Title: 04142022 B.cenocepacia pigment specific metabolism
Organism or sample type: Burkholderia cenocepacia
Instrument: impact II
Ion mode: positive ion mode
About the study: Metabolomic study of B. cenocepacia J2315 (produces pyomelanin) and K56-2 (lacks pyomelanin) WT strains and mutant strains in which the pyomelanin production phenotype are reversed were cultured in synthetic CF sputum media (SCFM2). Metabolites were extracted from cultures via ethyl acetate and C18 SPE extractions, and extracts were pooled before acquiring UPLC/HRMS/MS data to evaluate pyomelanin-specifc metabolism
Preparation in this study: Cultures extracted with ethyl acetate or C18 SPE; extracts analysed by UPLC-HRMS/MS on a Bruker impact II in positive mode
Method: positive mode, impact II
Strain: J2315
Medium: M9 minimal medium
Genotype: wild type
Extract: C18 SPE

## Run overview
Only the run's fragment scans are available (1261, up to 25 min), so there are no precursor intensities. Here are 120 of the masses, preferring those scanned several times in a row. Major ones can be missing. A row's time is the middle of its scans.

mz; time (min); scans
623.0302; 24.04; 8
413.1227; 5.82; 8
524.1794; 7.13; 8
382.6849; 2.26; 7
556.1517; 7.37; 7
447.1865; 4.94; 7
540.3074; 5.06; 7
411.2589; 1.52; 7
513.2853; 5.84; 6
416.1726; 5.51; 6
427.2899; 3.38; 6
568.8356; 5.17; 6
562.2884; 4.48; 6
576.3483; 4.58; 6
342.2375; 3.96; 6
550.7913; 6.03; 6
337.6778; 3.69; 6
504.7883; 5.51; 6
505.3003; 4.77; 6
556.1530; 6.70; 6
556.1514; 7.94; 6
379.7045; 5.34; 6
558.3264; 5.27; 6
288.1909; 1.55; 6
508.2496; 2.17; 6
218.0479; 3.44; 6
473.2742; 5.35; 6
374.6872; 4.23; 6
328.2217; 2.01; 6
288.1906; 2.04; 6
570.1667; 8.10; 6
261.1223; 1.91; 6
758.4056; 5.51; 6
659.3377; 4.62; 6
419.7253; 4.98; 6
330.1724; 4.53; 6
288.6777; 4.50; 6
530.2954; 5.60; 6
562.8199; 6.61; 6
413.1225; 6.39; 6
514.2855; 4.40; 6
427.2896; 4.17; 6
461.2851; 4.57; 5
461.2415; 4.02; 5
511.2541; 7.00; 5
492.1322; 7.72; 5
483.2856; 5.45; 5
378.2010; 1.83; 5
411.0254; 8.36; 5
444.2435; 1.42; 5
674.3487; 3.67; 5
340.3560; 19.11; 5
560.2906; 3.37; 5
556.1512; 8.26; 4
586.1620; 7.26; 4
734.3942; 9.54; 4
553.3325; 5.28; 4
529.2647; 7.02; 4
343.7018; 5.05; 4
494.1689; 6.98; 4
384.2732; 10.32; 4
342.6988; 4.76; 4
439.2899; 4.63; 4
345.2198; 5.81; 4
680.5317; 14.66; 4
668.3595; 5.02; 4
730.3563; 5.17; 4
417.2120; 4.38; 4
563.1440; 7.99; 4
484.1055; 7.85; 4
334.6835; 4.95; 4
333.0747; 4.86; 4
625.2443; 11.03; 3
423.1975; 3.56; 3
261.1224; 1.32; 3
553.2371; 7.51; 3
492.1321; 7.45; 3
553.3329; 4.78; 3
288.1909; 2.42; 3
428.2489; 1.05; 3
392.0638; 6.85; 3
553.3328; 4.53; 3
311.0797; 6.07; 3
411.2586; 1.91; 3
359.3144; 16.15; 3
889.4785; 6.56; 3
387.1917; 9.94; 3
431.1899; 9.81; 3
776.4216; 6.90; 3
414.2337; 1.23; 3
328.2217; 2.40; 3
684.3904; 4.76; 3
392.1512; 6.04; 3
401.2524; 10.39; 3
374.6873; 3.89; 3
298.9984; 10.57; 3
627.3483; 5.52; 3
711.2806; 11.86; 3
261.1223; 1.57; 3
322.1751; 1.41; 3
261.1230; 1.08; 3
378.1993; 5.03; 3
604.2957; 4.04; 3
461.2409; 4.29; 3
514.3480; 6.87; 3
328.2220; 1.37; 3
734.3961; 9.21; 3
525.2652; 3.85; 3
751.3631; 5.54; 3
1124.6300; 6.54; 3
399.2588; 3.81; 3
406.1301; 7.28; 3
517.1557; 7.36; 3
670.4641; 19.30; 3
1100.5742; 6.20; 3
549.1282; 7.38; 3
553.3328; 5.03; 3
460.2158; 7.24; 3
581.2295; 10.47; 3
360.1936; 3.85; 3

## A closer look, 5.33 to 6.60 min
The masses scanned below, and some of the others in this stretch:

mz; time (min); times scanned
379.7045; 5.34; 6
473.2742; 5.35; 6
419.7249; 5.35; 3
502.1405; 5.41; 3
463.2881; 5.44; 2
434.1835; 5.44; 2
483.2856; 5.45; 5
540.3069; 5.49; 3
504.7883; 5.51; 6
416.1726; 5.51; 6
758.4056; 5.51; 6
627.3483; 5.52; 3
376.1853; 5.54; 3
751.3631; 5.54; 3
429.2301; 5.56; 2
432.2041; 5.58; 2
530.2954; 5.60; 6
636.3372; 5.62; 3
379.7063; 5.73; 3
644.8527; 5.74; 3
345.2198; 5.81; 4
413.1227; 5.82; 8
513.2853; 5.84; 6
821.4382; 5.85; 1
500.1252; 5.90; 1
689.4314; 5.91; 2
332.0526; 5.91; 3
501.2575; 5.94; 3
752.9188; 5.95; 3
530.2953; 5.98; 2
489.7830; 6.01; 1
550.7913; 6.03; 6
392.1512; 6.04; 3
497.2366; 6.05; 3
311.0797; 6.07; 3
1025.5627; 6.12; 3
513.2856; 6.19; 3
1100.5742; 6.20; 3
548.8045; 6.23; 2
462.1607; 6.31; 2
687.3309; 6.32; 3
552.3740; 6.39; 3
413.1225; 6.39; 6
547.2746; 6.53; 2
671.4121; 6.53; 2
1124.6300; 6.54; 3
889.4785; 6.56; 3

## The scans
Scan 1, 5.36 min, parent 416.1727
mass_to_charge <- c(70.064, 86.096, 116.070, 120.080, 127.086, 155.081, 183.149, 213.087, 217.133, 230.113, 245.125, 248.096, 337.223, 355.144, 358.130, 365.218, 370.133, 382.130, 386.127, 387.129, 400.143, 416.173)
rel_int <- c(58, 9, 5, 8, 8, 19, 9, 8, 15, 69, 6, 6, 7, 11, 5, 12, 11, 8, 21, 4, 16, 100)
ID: Tentative composition C20H26N5O3S+. A better scan would help confirm this.
Structure candidates for C20H25N5O3S [M+H]+, most likely first:
- CCC(C)c1nc(N)sc1-c1ccnc(Nc2cc(OC)c(OC)c(OC)c2)n1 0.14
- none of these 0.86
Peak formulas, by exact mass:
- 70.064: C4H8N+
- 86.096: C5H12N+
- 116.070: C5H10NO2+
- 120.080: C8H10N+
- 127.086: C6H11N2O+
- 155.081: C7H11N2O2+
- 183.149: C10H19N2O+
- 217.133: C13H17N2O+
- 248.096: C11H14N5S+
- 358.130: C17H20N5O2S+ (loss of C3H6O)
- 382.130: C19H20N5O2S+
- 386.127: C18H20N5O3S+ (loss of C2H6)
- 400.143: C19H22N5O3S+ (loss of CH4)
- 416.173: C20H26N5O3S+ (precursor)

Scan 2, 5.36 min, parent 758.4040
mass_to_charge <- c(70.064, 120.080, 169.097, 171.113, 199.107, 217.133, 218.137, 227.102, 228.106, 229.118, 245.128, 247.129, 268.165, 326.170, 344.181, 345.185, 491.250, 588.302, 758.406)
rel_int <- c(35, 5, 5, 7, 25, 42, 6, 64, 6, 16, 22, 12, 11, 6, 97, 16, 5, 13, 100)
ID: Ion C37H56N7O10+, likely [M+H]+ of C37H55N7O10; structure open. A better scan would help confirm this.
Structure candidates for C37H55N7O10 [M+H]+, most likely first:
- CC(NC(=O)C(N)C(C)C)C(=O)N1CCCC1C(=O)NC(Cc1ccccc1)C(=O)N1CCCC1C(=O)NC(CCC(=O)O)C(=O)NC(C(=O)O)C(C)C (in silico) 0.18
- none of these 0.82
Peak formulas, by exact mass:
- 70.064: C4H8N+
- 120.080: C8H10N+
- 169.097: C8H13N2O2+
- 171.113: C8H15N2O2+
- 199.107: C9H15N2O3+
- 217.133: C13H17N2O+
- 245.128: C14H17N2O2+
- 247.129: C11H15N6O+
- 268.165: C13H22N3O3+
- 758.406: C37H56N7O10+ (precursor)

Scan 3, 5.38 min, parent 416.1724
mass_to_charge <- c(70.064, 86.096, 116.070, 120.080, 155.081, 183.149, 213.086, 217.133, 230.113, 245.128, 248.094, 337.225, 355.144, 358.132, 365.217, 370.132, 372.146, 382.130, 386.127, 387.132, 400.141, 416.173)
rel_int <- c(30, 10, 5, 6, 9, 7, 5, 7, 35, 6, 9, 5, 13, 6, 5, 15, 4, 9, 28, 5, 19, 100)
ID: Tentative composition C20H26N5O3S+. A better scan would help confirm this.
Structure candidates for C20H25N5O3S [M+H]+, most likely first:
- CCC(C)c1nc(N)sc1-c1ccnc(Nc2cc(OC)c(OC)c(OC)c2)n1 0.14
- none of these 0.86
Peak formulas, by exact mass:
- 70.064: C4H8N+
- 86.096: C5H12N+
- 116.070: C5H10NO2+
- 120.080: C8H10N+
- 155.081: C7H11N2O2+
- 183.149: C10H19N2O+
- 213.086: C7H11N5O3+•
- 217.133: C13H17N2O+
- 245.128: C14H17N2O2+
- 248.094: C11H14N5S+
- 355.144: C18H21N5OS+•
- 358.132: C17H20N5O2S+ (loss of C3H6O)
- 370.132: C18H20N5O2S+ (loss of C2H6O)
- 372.146: C18H22N5O2S+ (loss of C2H4O)
- 382.130: C19H20N5O2S+
- 386.127: C18H20N5O3S+ (loss of C2H6)
- 400.141: C19H22N5O3S+ (loss of CH4)
- 416.173: C20H26N5O3S+ (precursor)

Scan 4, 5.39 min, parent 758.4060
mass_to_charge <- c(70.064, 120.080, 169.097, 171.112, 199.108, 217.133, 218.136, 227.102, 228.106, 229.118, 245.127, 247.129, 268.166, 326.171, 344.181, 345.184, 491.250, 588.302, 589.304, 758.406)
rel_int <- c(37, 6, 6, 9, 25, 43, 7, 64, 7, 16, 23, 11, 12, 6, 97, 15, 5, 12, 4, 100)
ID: Ion C37H56N7O10+, likely [M+H]+ of C37H55N7O10; structure open.
Structure candidates for C37H55N7O10 [M+H]+, most likely first:
- CC(NC(=O)C(N)C(C)C)C(=O)N1CCCC1C(=O)NC(Cc1ccccc1)C(=O)N1CCCC1C(=O)NC(CCC(=O)O)C(=O)NC(C(=O)O)C(C)C (in silico) 0.22
- none of these 0.78
Peak formulas, by exact mass:
- 70.064: C4H8N+
- 120.080: C8H10N+
- 169.097: C8H13N2O2+
- 171.112: C8H15N2O2+
- 199.108: C9H15N2O3+
- 217.133: C13H17N2O+
- 245.127: C14H17N2O2+
- 247.129: C11H15N6O+
- 326.171: C16H20N7O+

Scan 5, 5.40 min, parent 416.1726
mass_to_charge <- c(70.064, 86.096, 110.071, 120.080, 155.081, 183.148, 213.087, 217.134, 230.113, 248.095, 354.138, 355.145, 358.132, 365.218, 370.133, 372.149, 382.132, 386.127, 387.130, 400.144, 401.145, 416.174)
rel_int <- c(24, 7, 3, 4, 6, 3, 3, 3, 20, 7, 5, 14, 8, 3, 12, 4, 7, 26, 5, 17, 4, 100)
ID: Tentative composition C20H26N5O3S+. A better scan would help confirm this.
Structure candidates for C20H25N5O3S [M+H]+, most likely first:
- CCC(C)c1nc(N)sc1-c1ccnc(Nc2cc(OC)c(OC)c(OC)c2)n1 0.14
- none of these 0.86
Peak formulas, by exact mass:
- 70.064: C4H8N+
- 86.096: C5H12N+
- 110.071: C5H8N3+
- 120.080: C8H10N+
- 155.081: C7H11N2O2+
- 183.148: C10H19N2O+
- 248.095: C11H14N5S+
- 358.132: C17H20N5O2S+ (loss of C3H6O)
- 382.132: C19H20N5O2S+
- 386.127: C18H20N5O3S+ (loss of C2H6)
- 416.174: C20H26N5O3S+ (precursor)

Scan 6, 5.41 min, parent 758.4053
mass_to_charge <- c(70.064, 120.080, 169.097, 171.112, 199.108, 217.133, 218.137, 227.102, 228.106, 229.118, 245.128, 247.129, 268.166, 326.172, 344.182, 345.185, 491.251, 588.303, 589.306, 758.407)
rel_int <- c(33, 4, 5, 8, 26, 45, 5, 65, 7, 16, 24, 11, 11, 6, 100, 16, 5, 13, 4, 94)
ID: Ion C37H56N7O10+, likely [M+H]+ of C37H55N7O10; structure open.
Structure candidates for C37H55N7O10 [M+H]+, most likely first:
- CC(NC(=O)C(N)C(C)C)C(=O)N1CCCC1C(=O)NC(Cc1ccccc1)C(=O)N1CCCC1C(=O)NC(CCC(=O)O)C(=O)NC(C(=O)O)C(C)C (in silico) 0.22
- none of these 0.78
Peak formulas, by exact mass:
- 70.064: C4H8N+
- 120.080: C8H10N+
- 169.097: C8H13N2O2+
- 171.112: C8H15N2O2+
- 217.133: C13H17N2O+
- 245.128: C14H17N2O2+
- 247.129: C11H15N6O+
- 268.166: C15H24O4+•
- 326.172: C16H20N7O+
- 344.182: C16H22N7O2+
- 491.251: C29H35N2O5+
- 588.303: C34H42N3O6+
- 758.407: C37H56N7O10+ (precursor)

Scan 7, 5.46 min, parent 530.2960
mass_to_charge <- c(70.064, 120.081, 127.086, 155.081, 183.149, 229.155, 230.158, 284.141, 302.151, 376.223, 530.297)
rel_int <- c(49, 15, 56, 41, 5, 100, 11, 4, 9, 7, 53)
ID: Ion C27H40N5O6+, likely [M+H]+ of C27H39N5O6; structure open. Class: Polypeptides.
Structure candidates for C27H39N5O6 [M+H]+, most likely first:
- CCC(C)C(NC(=O)C1CCCN1C(=O)C(Cc1ccccc1)NC(=O)C1CCCN1C(=O)CN)C(=O)O 0.49
- CC(C)CC(NC(=O)C1CCCN1C(=O)C(Cc1ccccc1)NC(=O)C1CCCN1C(=O)CN)C(=O)O 0.21
- none of these 0.30
Peak formulas, by exact mass:
- 70.064: C4H8N+
- 120.081: C8H10N+
- 127.086: C6H11N2O+
- 155.081: C7H11N2O2+
- 183.149: C10H19N2O+
- 530.297: C27H40N5O6+ (precursor)

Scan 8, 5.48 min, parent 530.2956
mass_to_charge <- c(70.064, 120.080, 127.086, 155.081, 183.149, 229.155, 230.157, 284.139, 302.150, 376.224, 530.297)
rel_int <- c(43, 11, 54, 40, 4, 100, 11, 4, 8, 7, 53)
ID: Ion C27H40N5O6+, likely [M+H]+ of C27H39N5O6; structure open. Class: Polypeptides.
Structure candidates for C27H39N5O6 [M+H]+, most likely first:
- CCC(C)C(NC(=O)C1CCCN1C(=O)C(Cc1ccccc1)NC(=O)C1CCCN1C(=O)CN)C(=O)O 0.49
- CC(C)CC(NC(=O)C1CCCN1C(=O)C(Cc1ccccc1)NC(=O)C1CCCN1C(=O)CN)C(=O)O 0.21
- none of these 0.30
Peak formulas, by exact mass:
- 70.064: C4H8N+
- 120.080: C8H10N+
- 127.086: C6H11N2O+
- 155.081: C7H11N2O2+
- 183.149: C10H19N2O+
- 530.297: C27H40N5O6+ (precursor)

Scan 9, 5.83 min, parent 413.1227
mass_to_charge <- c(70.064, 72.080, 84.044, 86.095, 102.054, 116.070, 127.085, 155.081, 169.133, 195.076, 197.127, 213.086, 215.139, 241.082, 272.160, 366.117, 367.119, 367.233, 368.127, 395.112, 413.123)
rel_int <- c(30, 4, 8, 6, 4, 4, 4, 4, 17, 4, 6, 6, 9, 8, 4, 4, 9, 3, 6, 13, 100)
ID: Neutral losses: H2O to 395.112. By mass alone: 169.133 C9H17N2O+, 155.081 C7H11N2O2+, 116.070 C5H10NO2+, 102.054 C4H8NO2+, 84.044 C4H6NO+, 72.080 C4H10N+. Possible markers: 84.044 (glutamate or glutamine fragment).

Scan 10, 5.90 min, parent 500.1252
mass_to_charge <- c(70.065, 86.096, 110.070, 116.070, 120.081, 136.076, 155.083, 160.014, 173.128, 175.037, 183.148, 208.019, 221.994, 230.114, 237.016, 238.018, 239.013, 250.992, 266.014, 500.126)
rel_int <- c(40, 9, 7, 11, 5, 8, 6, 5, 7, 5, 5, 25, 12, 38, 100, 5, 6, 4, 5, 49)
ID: By mass alone: 173.128 C8H17N2O2+, 116.070 C5H10NO2+, 110.070 C5H8N3+, 86.096 C5H12N+, 70.065 C4H8N+. Possible markers: 70.065 (proline immonium).

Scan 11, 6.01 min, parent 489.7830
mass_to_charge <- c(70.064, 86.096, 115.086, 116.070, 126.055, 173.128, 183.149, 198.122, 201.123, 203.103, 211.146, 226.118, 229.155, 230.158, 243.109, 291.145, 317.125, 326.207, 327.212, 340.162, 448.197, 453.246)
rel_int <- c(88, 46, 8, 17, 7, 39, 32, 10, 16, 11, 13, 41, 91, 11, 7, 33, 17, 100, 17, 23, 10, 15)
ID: By mass alone: 126.055 C6H8NO2+, 116.070 C5H10NO2+, 115.086 C5H11N2O+, 86.096 C5H12N+, 70.064 C4H8N+. Possible markers: 86.096 (leucine or isoleucine immonium), 70.064 (proline immonium).

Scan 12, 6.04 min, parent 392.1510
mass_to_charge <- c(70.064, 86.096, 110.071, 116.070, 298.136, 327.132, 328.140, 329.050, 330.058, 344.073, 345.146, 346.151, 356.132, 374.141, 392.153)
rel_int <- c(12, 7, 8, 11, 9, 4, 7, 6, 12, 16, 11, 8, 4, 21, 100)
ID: Neutral losses: H2O to 374.141. By mass alone: 116.070 C5H10NO2+, 110.071 C5H8N3+, 86.096 C5H12N+, 70.064 C4H8N+. Possible markers: 110.071 (histidine immonium), 86.096 (leucine or isoleucine immonium), 70.064 (proline immonium).

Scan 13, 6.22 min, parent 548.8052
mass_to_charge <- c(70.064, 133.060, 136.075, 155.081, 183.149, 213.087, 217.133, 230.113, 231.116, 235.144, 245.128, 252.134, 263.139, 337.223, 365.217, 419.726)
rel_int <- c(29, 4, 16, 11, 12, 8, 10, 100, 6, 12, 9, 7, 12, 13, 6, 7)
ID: By mass alone: 155.081 C7H11N2O2+, 136.075 C8H10NO+, 70.064 C4H8N+. Possible markers: 136.075 (tyrosine immonium), 70.064 (proline immonium).

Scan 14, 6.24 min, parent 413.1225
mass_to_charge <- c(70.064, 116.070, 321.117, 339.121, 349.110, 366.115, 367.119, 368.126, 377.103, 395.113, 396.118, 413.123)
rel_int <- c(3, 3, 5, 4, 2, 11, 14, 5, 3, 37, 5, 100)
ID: Neutral losses: C2H2O3 to 339.121. By mass alone: 116.070 C5H10NO2+. Formula candidates: C20H18FN4O5+, score 0.33.

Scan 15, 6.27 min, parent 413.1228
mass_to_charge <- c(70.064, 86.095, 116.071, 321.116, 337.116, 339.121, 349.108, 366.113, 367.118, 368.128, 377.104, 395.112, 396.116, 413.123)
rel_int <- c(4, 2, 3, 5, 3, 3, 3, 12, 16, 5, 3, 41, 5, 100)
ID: Neutral losses: H2O to 395.112, CH2O2 to 367.118. Formula candidates: C23H17N4O4+, score 0.35.

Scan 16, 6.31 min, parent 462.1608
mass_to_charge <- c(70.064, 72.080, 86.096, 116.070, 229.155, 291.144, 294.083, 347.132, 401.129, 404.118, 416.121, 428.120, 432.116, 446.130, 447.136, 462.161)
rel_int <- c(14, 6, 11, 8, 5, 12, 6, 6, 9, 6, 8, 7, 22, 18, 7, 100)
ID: By mass alone: 116.070 C5H10NO2+, 86.096 C5H12N+, 70.064 C4H8N+. Possible markers: 86.096 (leucine or isoleucine immonium), 70.064 (proline immonium).

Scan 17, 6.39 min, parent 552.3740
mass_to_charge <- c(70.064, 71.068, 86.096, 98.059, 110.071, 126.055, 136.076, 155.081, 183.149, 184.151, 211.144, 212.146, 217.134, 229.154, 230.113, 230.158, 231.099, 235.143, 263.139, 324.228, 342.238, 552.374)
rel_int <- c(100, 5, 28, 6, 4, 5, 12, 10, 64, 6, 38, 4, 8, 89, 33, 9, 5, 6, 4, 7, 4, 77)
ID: Ion C28H50N5O6+, likely [M+H]+ of C28H49N5O6; structure open.
Structure candidates for C28H49N5O6 [M+H]+, most likely first:
- CC(C)CC(N)C(=O)N1CCCC1C(=O)NC(CC(C)C)C(=O)N1CCCC1C(=O)NC(CC(C)C)C(=O)O 0.23
- CCC(C)C(N)C(=O)N1CCCC1C(=O)NC(C(=O)N1CCCC1C(=O)NC(C(=O)O)C(C)CC)C(C)CC (in silico) 0.08
- none of these 0.69
Peak formulas, by exact mass:
- 70.064: C4H8N+
- 86.096: C5H12N+
- 98.059: C5H8NO+
- 110.071: C5H8N3+
- 126.055: C6H8NO2+
- 136.076: C8H10NO+
- 155.081: C7H11N2O2+
- 183.149: C10H19N2O+
- 211.144: C11H19N2O2+
- 229.154: C11H21N2O3+
- 230.113: C9H16N3O4+
- 235.143: C13H19N2O2+
- 342.238: C17H32N3O4+
- 552.374: C28H50N5O6+ (precursor)

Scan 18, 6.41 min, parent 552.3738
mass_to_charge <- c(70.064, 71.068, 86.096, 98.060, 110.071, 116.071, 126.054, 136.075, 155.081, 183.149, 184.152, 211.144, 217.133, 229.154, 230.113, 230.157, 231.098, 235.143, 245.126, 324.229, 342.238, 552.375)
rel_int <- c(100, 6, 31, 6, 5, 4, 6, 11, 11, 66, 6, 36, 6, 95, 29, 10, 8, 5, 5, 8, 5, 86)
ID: Ion C28H50N5O6+, likely [M+H]+ of C28H49N5O6; structure open.
Structure candidates for C28H49N5O6 [M+H]+, most likely first:
- CC(C)CC(N)C(=O)N1CCCC1C(=O)NC(CC(C)C)C(=O)N1CCCC1C(=O)NC(CC(C)C)C(=O)O 0.23
- CCC(C)C(N)C(=O)N1CCCC1C(=O)NC(C(=O)N1CCCC1C(=O)NC(C(=O)O)C(C)CC)C(C)CC (in silico) 0.08
- none of these 0.69
Peak formulas, by exact mass:
- 70.064: C4H8N+
- 86.096: C5H12N+
- 98.060: C5H8NO+
- 110.071: C5H8N3+
- 116.071: C5H10NO2+
- 126.054: C6H8NO2+
- 136.075: C8H10NO+
- 155.081: C7H11N2O2+
- 183.149: C10H19N2O+
- 211.144: C11H19N2O2+
- 217.133: C13H17N2O+
- 229.154: C11H21N2O3+
- 235.143: C13H19N2O2+
- 552.375: C28H50N5O6+ (precursor)

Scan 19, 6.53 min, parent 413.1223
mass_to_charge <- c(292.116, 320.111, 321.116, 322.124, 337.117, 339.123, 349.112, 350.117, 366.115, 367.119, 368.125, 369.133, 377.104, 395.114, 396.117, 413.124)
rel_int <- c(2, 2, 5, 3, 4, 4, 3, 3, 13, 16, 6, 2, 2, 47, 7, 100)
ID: Formula candidates: C20H18FN4O5+, score 0.33.

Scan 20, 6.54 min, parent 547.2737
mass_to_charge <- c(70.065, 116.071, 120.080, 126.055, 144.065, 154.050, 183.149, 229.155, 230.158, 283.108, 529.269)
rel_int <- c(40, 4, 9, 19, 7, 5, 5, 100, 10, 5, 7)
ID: By mass alone: 144.065 C6H10NO3+, 126.055 C6H8NO2+, 120.080 C8H10N+, 70.065 C4H8N+. Possible markers: 70.065 (proline immonium).

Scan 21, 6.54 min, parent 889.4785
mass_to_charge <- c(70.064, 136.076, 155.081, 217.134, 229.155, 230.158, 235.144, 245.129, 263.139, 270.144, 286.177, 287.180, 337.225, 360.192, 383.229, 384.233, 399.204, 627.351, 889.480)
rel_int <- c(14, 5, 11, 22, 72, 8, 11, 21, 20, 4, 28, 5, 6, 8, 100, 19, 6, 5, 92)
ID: Tentatively CCC(C)C(NC(=O)C1CCCN1C(=O)CNC(=O)C1CCCN1C(=O)C(Cc1ccccc1)NC(=O)C1CCCN1C(=O)C(Cc1ccc(O)cc1)NC(=O)C(N)C(C)C)C(=O)O or a related isomer (C46H64N8O10, [M+H]+). Class: Carboxylic acids and derivatives.
Structure candidates for C46H64N8O10 [M+H]+, most likely first:
- CCC(C)C(NC(=O)C1CCCN1C(=O)CNC(=O)C1CCCN1C(=O)C(Cc1ccccc1)NC(=O)C1CCCN1C(=O)C(Cc1ccc(O)cc1)NC(=O)C(N)C(C)C)C(=O)O 0.37
- CCC(C)C(NC(=O)C1CCCN1C(=O)CNC(=O)C1CCCN1C(=O)C(Cc1ccccc1)NC(=O)C1CCCN1C(=O)C(NC(=O)C(N)Cc1ccc(O)cc1)C(C)C)C(=O)O (in silico) 0.03
- none of these 0.60
Peak formulas, by exact mass:
- 70.064: C4H8N+
- 136.076: C8H10NO+
- 155.081: C7H11N2O2+
- 263.139: C17H17N3+•
- 286.177: C14H20N7+
- 360.192: C20H22N7+
- 399.204: C26H27N2O2+
- 889.480: C46H65N8O10+ (precursor)

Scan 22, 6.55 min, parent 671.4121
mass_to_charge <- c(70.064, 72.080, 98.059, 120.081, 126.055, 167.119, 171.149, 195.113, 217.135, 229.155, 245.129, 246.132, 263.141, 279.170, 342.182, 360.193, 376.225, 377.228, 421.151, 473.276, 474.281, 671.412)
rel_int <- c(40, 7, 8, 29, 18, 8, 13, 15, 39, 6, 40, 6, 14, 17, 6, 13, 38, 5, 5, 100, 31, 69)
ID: Tentatively CC(C)CC(NC(=O)C(Cc1ccccc1)NC(=O)C1CCCN1C(=O)C1CCCN1C(=O)C(NC(=O)C(N)C(C)C)C(C)C)C(=O)O or a related isomer (C35H54N6O7, [M+H]+).
Peak formulas, by exact mass:
- 70.064: C4H8N+
- 72.080: C4H10N+
- 98.059: C5H8NO+
- 120.081: C8H10N+
- 126.055: C6H8NO2+
- 171.149: C9H19N2O+
- 195.113: C10H15N2O2+
- 279.170: C15H23N2O3+
- 360.193: C24H26NO2+
- 376.225: C25H30NO2+
- 473.276: C27H39NO6+•
- 671.412: C35H55N6O7+ (precursor)

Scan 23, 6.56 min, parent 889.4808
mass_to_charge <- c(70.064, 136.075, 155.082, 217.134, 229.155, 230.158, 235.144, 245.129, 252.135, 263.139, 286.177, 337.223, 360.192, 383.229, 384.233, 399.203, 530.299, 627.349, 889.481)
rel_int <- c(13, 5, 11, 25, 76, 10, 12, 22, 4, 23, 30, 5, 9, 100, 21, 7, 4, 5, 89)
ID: Tentatively CCC(C)C(NC(=O)C1CCCN1C(=O)CNC(=O)C1CCCN1C(=O)C(Cc1ccccc1)NC(=O)C1CCCN1C(=O)C(Cc1ccc(O)cc1)NC(=O)C(N)C(C)C)C(=O)O or a related isomer (C46H64N8O10, [M+H]+).

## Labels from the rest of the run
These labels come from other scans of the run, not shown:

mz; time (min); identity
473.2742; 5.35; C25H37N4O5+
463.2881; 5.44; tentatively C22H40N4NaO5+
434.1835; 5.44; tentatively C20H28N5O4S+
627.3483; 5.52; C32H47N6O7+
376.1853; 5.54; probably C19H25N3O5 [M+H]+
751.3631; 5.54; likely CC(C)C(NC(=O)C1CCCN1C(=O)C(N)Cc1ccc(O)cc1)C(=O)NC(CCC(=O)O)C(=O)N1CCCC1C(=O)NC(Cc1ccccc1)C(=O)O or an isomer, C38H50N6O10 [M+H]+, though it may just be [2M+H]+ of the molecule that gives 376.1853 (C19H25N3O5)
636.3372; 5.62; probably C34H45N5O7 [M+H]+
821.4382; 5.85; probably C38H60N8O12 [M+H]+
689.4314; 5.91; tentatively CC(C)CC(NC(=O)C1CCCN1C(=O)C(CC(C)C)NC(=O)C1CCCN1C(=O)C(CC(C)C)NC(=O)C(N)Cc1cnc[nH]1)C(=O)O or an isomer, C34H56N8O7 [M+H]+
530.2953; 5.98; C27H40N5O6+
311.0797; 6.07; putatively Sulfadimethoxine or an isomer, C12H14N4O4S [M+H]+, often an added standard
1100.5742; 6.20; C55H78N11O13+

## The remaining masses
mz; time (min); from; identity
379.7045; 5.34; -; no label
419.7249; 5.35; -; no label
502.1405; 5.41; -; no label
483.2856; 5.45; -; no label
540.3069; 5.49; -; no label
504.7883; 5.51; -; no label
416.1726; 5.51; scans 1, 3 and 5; tentatively C20H26N5O3S+
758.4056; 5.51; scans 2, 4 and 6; probably C37H55N7O10 [M+H]+
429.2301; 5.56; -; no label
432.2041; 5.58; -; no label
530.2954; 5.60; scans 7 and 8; probably C27H39N5O6 [M+H]+
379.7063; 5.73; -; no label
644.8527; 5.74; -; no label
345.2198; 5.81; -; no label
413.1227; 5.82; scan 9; no label
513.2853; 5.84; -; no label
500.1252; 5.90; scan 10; no label
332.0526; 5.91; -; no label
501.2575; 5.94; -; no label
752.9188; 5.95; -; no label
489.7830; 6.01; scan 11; no label
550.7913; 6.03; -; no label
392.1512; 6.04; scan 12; no label
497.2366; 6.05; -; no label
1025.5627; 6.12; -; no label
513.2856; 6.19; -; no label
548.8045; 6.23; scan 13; no label
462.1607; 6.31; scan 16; no label
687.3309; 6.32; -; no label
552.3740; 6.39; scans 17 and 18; probably C28H49N5O6 [M+H]+
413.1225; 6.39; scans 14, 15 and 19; no label
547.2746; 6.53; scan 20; no label
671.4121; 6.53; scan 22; tentatively CC(C)CC(NC(=O)C(Cc1ccccc1)NC(=O)C1CCCN1C(=O)C1CCCN1C(=O)C(NC(=O)C(N)C(C)C)C(C)C)C(=O)O or an isomer, C35H54N6O7 [M+H]+
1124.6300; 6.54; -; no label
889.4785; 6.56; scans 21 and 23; tentatively CCC(C)C(NC(=O)C1CCCN1C(=O)CNC(=O)C1CCCN1C(=O)C(Cc1ccccc1)NC(=O)C1CCCN1C(=O)C(Cc1ccc(O)cc1)NC(=O)C(N)C(C)C)C(=O)O or an isomer, C46H64N8O10 [M+H]+